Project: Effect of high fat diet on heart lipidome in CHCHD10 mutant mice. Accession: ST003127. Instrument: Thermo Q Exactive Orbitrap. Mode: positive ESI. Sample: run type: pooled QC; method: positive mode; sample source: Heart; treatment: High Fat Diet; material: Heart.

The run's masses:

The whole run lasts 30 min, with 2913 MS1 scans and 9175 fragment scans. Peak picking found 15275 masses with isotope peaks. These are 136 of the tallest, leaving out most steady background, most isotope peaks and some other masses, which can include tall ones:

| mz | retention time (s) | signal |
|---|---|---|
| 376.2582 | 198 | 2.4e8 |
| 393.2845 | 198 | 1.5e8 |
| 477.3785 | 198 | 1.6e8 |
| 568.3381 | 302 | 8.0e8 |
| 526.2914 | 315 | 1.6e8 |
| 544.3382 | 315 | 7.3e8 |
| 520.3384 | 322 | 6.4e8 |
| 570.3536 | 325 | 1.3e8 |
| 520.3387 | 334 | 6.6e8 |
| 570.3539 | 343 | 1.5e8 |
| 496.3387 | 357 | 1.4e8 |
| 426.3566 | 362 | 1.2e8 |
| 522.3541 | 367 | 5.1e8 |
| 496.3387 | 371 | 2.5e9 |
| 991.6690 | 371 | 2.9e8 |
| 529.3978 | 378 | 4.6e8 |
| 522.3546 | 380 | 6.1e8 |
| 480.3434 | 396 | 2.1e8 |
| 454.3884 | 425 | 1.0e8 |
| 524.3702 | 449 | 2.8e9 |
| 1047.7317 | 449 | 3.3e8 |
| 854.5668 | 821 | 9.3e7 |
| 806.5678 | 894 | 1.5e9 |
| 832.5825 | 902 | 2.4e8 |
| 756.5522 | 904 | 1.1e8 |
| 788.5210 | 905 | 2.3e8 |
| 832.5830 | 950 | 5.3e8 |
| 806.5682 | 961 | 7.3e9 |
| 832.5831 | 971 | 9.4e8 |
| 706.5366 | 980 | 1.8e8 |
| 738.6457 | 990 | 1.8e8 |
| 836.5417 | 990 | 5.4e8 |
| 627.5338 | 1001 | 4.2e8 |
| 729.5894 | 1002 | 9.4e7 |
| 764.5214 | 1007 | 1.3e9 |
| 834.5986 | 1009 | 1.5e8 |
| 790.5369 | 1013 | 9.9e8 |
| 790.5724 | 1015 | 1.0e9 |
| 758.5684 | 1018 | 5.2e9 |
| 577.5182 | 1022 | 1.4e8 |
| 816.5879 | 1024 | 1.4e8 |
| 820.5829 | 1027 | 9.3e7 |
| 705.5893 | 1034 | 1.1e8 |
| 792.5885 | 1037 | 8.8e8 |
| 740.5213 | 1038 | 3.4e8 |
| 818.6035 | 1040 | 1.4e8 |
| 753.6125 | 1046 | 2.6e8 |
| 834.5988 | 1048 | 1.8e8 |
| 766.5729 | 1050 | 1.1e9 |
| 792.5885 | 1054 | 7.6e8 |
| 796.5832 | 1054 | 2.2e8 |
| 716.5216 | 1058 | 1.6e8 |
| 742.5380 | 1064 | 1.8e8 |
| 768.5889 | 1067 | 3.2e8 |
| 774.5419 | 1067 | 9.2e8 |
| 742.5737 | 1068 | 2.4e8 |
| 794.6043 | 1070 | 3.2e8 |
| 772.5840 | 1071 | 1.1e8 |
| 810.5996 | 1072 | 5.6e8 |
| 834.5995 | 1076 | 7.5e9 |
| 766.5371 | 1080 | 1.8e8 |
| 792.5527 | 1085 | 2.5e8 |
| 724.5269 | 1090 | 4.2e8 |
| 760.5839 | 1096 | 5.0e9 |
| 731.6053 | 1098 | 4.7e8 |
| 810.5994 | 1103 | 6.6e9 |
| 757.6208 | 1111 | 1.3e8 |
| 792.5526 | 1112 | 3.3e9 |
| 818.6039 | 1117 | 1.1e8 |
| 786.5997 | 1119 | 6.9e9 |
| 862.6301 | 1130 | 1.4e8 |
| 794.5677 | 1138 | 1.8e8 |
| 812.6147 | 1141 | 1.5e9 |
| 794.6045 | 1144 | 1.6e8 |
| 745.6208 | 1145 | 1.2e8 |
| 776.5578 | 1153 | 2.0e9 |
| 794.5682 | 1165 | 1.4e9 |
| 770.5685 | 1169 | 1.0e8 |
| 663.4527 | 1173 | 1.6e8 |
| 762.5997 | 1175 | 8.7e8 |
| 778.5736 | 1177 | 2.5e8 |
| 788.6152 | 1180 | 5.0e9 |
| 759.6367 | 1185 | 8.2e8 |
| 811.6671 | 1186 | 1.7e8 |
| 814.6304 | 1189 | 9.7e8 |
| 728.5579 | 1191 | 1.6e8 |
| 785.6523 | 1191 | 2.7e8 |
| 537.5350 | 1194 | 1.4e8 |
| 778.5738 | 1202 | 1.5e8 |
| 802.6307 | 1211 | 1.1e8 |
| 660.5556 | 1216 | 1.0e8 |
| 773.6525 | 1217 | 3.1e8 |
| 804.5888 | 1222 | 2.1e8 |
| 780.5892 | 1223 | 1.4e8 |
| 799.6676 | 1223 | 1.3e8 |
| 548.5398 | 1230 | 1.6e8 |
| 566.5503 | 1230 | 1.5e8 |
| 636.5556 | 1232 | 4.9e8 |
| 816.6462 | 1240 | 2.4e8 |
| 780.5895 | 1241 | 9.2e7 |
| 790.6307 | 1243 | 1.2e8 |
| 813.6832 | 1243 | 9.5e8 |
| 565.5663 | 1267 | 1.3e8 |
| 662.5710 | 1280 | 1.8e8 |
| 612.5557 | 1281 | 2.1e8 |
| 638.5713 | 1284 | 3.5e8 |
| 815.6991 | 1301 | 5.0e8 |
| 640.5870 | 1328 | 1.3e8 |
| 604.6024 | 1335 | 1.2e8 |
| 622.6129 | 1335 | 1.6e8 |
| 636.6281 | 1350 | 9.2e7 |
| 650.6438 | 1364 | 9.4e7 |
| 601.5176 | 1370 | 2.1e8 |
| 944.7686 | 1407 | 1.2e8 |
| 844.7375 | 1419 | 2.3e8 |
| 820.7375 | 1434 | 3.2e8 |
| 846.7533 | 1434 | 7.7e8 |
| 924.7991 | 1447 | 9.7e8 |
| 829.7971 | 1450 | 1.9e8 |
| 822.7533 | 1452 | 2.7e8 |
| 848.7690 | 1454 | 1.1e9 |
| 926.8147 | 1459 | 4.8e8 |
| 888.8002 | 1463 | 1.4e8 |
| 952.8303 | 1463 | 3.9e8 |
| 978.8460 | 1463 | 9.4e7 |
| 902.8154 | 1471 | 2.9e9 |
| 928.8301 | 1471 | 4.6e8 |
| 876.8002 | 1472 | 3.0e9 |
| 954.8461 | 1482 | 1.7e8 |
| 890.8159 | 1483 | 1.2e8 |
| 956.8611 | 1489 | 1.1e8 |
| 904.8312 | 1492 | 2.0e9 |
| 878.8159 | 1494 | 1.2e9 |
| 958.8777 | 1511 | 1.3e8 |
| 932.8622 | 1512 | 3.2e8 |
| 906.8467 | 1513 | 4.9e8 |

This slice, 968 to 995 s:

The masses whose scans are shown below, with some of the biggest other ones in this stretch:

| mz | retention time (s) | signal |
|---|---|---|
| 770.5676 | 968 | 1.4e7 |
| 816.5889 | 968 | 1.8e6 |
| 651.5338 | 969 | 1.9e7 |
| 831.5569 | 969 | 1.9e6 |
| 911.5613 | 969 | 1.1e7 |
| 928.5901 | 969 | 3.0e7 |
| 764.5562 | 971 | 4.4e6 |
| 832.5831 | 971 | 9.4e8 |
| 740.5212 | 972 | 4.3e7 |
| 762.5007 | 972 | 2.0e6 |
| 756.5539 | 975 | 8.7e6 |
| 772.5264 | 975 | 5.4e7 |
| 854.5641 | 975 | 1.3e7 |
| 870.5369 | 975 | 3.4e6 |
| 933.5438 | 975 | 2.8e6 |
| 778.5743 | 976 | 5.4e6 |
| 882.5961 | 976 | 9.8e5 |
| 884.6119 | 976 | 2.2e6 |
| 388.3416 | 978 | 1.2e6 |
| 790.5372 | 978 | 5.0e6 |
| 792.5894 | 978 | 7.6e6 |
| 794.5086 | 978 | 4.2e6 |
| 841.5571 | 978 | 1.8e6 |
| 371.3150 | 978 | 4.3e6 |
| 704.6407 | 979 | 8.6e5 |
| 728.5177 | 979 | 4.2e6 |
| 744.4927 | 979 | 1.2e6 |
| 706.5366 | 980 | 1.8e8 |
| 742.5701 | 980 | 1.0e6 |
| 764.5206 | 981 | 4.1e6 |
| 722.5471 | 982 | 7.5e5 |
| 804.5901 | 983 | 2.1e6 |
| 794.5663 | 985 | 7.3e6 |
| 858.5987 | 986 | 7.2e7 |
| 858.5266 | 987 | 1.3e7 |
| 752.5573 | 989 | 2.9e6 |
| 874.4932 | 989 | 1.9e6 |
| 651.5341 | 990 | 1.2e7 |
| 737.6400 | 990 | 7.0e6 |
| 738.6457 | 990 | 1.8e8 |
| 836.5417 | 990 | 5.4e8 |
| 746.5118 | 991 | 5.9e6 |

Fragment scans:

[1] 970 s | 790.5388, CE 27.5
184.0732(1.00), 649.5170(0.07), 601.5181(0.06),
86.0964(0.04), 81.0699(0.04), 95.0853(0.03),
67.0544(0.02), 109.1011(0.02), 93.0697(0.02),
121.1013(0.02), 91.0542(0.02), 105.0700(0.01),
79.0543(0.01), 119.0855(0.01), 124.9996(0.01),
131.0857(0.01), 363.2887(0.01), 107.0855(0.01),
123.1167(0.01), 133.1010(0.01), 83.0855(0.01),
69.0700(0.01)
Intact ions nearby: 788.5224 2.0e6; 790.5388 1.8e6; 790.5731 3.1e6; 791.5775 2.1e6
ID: The ion is C45H77NO8P+. Class: Glycerophospholipids.
Peak assignments: m/z 86.0964 C5H12N+; m/z 601.5181 C39H69O4+ (loss of C6H8NO4P)

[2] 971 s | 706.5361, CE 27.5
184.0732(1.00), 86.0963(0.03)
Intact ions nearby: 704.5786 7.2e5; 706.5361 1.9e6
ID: Lipid PC 30:0 (C38H76NO8P, [M+H]+); chains and positions are not fixed.

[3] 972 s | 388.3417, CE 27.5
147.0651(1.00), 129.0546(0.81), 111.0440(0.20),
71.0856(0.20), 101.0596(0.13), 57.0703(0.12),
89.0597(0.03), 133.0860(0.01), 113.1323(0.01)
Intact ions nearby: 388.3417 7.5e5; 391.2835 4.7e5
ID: The ion is C22H46NO4+. Class: Fatty Acyls.
Peak assignments: m/z 57.0703 C4H9+; m/z 71.0856 C5H11+; m/z 101.0596 C5H9O2+; m/z 111.0440 C6H7O2+; m/z 129.0546 C6H9O3+; m/z 147.0651 C6H11O4+

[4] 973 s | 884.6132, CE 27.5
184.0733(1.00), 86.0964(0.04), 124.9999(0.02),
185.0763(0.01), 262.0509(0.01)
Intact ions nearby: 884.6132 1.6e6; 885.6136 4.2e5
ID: phosphatidylcholine; PC 44:9; C52H86NO8P; [M+H]+.
Peak assignments: m/z 86.0964 C5H12N+

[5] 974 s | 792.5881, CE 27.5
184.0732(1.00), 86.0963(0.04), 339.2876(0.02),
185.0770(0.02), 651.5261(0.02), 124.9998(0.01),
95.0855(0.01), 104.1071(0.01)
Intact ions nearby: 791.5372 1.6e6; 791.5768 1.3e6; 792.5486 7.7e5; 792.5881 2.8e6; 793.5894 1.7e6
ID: [M+H]+ of PC O-38:6, C46H82NO7P (rule-based lipid annotation).

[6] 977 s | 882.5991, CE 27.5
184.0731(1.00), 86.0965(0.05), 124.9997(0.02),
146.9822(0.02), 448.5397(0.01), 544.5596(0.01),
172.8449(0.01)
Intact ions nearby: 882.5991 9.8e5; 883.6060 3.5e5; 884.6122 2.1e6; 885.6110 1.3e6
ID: Level 3: PC 44:10 | C52H84NO8P | [M+H]+.
Peak assignments: m/z 86.0965 C5H12N+

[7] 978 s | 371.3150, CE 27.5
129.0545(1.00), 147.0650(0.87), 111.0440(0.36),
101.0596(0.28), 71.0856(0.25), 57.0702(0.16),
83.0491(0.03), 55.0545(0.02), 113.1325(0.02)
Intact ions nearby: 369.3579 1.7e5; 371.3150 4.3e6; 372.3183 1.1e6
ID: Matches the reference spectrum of Di(2-ethylhexyl) adipate. Formula C22H42O4, ion [M+H]+, structure CCCCC(CC)COC(=O)CCCCC(=O)OCC(CC)CCCC. (Lipids and lipid-like molecules / Fatty Acyls).
Peak assignments: m/z 55.0545 C4H7+; m/z 57.0702 C4H9+ (piece *CCCC); m/z 71.0856 C5H11+; m/z 101.0596 C5H9O2+; m/z 111.0440 C6H7O2+; m/z 129.0545 C6H9O3+; m/z 147.0650 C6H11O4+

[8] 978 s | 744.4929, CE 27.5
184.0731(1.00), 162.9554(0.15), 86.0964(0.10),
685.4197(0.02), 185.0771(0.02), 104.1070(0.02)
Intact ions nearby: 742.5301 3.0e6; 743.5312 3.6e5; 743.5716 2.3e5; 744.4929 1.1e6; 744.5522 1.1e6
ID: Elutes with scan 2, and the two masses fit one molecule, C38H76NO8P, as [M+H]+ there and [M+K]+ here. Likely the lipid PC 30:0 (C38H76NO8P, [M+K]+). This ion alone may not settle the call.
Peak assignments: m/z 86.0964 C5H12N+; m/z 162.9554 C2H5KO4P+

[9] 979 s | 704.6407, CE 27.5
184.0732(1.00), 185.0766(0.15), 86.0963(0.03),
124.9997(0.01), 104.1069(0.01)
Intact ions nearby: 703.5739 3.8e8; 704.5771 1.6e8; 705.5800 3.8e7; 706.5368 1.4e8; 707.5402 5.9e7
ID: Candidate ion formulas, none certain: C45H83N3NaO+ 0.16. The spectrum may be mixed.

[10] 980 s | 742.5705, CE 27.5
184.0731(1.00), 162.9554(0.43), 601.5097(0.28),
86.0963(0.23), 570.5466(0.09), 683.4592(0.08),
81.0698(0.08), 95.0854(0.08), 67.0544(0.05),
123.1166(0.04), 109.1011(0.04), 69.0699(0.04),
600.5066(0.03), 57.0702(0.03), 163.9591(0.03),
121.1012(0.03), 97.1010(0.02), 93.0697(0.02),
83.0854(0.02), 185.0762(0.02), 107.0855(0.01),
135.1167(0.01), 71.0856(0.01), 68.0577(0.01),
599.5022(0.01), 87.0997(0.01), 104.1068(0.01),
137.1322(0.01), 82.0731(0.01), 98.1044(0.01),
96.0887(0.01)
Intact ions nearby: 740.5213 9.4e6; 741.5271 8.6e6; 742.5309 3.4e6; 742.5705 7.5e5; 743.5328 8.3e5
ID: Ion C42H81NO7P+, likely [M+H]+ of C42H80NO7P; structure open. Class: Glycerophospholipids. The spectrum may be mixed.
Peak assignments: m/z 67.0544 C5H7+; m/z 81.0698 C6H9+; m/z 86.0963 C5H12N+; m/z 95.0854 C7H11+; m/z 109.1011 C8H13+; m/z 123.1166 C9H15+; m/z 570.5466 C35H72NO4+ (loss of C7H9O3P)

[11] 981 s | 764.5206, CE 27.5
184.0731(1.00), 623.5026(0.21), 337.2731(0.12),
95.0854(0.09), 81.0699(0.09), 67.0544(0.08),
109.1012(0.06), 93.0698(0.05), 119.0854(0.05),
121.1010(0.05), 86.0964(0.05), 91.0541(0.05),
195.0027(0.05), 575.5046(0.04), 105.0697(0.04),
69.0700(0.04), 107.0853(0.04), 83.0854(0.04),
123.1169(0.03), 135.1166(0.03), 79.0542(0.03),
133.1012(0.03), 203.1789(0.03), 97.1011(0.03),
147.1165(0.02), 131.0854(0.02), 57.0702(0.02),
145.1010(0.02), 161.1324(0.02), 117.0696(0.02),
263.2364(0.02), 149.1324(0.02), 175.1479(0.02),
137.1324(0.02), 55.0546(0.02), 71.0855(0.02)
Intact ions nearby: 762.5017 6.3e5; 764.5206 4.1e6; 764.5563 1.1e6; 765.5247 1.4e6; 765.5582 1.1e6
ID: The ion is C43H75NO8P+. Class: Glycerophospholipids.
Peak assignments: m/z 67.0544 C5H7+; m/z 81.0699 C6H9+; m/z 86.0964 C5H12N+; m/z 91.0541 C7H7+; m/z 93.0698 C7H9+; m/z 95.0854 C7H11+; m/z 109.1012 C8H13+; m/z 119.0854 C9H11+; m/z 121.1010 C9H13+; m/z 337.2731 C21H37O3+; m/z 575.5046 C37H67O4+ (loss of C6H8NO4P); m/z 623.5026 C41H67O4+ (loss of C2H8NO4P)

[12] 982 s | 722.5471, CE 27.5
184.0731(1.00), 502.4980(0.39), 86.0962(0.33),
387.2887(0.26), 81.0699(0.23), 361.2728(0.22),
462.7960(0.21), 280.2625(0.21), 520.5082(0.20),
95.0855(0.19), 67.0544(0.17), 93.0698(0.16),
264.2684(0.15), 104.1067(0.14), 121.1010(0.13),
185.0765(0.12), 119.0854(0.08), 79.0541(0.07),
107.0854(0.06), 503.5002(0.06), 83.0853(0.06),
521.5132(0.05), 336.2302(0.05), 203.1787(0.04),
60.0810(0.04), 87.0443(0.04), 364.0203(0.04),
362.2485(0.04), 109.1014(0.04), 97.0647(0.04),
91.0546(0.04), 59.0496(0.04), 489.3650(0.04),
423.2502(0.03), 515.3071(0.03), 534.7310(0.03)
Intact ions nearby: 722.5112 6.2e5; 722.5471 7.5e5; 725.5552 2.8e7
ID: Fragments with one fitting formula: 121.1010 C9H13+, 119.0854 C9H11+, 107.0854 C8H11+, 104.1067 C5H14NO+, 95.0855 C7H11+, 93.0698 C7H9+, 86.0962 C5H12N+, 83.0853 C6H11+, 81.0699 C6H9+, 79.0541 C6H7+, 67.0544 C5H7+.

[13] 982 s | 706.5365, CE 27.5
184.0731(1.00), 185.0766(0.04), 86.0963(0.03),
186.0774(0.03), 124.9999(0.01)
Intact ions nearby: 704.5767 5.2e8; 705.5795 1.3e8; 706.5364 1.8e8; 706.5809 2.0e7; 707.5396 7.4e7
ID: PC 30:0, C38H76NO8P, [M+H]+; phosphatidylcholine by its class-specific fragments.

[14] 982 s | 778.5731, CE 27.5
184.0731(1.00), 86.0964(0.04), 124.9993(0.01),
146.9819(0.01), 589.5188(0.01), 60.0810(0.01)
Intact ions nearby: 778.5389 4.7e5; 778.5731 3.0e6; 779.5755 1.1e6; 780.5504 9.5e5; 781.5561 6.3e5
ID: Tentative composition C45H81NO7P+.
Peak assignments: m/z 86.0964 C5H12N+

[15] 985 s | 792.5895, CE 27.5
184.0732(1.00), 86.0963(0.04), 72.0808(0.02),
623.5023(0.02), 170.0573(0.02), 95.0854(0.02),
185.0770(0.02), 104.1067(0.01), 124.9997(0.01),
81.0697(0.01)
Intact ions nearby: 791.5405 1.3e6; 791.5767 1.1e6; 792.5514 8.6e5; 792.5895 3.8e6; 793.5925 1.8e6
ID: ether phosphatidylcholine; PC O-38:6; C46H82NO7P; [M+H]+.

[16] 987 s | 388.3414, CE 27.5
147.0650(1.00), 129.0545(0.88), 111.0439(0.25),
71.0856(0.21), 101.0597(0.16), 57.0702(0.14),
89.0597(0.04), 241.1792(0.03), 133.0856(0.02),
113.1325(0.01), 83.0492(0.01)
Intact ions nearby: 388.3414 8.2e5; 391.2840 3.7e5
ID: The ion is C22H46NO4+. Class: Fatty Acyls.
Peak assignments: m/z 57.0702 C4H9+; m/z 71.0856 C5H11+; m/z 101.0597 C5H9O2+; m/z 111.0439 C6H7O2+; m/z 129.0545 C6H9O3+; m/z 147.0650 C6H11O4+

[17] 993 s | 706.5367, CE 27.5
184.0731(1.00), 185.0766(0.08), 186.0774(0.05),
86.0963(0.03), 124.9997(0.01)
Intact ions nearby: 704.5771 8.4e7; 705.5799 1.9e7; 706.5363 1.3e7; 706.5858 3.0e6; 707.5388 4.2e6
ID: Fragments are those of a phosphatidylcholine. Mass fits PC 30:0, C38H76NO8P, as [M+H]+. Only the total of carbons and double bonds is known.

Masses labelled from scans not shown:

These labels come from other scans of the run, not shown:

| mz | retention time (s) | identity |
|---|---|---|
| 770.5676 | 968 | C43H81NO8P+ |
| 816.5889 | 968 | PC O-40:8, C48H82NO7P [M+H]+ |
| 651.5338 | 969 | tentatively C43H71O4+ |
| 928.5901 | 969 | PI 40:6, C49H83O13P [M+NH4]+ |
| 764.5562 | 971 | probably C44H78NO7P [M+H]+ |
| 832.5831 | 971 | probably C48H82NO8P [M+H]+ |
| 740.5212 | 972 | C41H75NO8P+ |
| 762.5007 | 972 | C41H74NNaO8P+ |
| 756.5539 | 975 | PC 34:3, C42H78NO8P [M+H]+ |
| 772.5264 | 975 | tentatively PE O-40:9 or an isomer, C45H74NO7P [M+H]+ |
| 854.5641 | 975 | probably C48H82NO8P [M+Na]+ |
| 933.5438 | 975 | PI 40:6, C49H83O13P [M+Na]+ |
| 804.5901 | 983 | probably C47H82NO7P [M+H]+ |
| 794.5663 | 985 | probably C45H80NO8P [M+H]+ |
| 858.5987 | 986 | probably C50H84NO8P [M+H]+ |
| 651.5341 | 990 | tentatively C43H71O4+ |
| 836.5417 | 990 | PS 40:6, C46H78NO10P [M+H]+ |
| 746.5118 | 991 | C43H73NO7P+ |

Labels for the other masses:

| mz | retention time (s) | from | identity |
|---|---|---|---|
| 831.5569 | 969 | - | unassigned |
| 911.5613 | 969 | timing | probably [M+H]+ of the molecule that gives 928.5901 (PI 40:6) |
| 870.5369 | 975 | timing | probably [M+K]+ of the molecule that gives 854.5641 (C48H82NO8P) |
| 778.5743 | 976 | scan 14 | tentatively C45H81NO7P+ |
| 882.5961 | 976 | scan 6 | PC 44:10, C52H84NO8P [M+H]+ |
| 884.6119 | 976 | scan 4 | PC 44:9, C52H86NO8P [M+H]+ |
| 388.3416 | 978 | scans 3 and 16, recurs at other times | C22H46NO4+ (perhaps background, or a peak's tail) |
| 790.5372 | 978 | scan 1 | C45H77NO8P+ |
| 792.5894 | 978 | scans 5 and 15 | PC O-38:6, C46H82NO7P [M+H]+ |
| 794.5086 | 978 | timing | probably [M+K]+ of the molecule that gives 756.5539 (PC 34:3) |
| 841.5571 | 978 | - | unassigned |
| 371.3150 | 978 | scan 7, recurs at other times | putatively Di(2-ethylhexyl) adipate, C22H42O4 [M+H]+, usually a lab contaminant (perhaps background, or a peak's tail) |
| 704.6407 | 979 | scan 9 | unassigned |
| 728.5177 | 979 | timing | probably [M+Na]+ of the molecule that gives 706.5366 (PC 30:0) |
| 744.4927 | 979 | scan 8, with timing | probably [M+K]+ of the molecule that gives 706.5366 (PC 30:0) |
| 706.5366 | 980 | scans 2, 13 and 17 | PC 30:0, C38H76NO8P [M+H]+ |
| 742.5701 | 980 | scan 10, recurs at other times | probably C42H80NO7P [M+H]+ (the spectrum may be mixed) (perhaps background, or a peak's tail) |
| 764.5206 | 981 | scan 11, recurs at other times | C43H75NO8P+ (perhaps background, or a peak's tail) |
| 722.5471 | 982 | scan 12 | unassigned |
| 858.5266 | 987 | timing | probably [M+Na]+ of the molecule that gives 836.5417 (PS 40:6) |
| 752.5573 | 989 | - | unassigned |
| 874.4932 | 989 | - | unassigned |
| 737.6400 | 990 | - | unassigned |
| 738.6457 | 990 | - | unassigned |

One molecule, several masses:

- At 969 s, 2 masses probably come from one molecule, PI 40:6 (C49H83O13P): 928.5901 [M+NH4]+ and 911.5613 [M+H]+.
- At 975 s, 2 masses probably come from one molecule, PC 34:3 (C42H78NO8P): 756.5539 [M+H]+ and 794.5086 [M+K]+.
- At 975 s, 2 masses probably come from one molecule, C48H82NO8P: 854.5641 [M+Na]+ and 870.5369 [M+K]+.
- At 980 s, 3 masses probably come from one molecule, PC 30:0 (C38H76NO8P): 706.5366 [M+H]+, 728.5177 [M+Na]+ and 744.4927 [M+K]+.
- At 990 s, 2 masses probably come from one molecule, PS 40:6 (C46H78NO10P): 836.5417 [M+H]+ and 858.5266 [M+Na]+.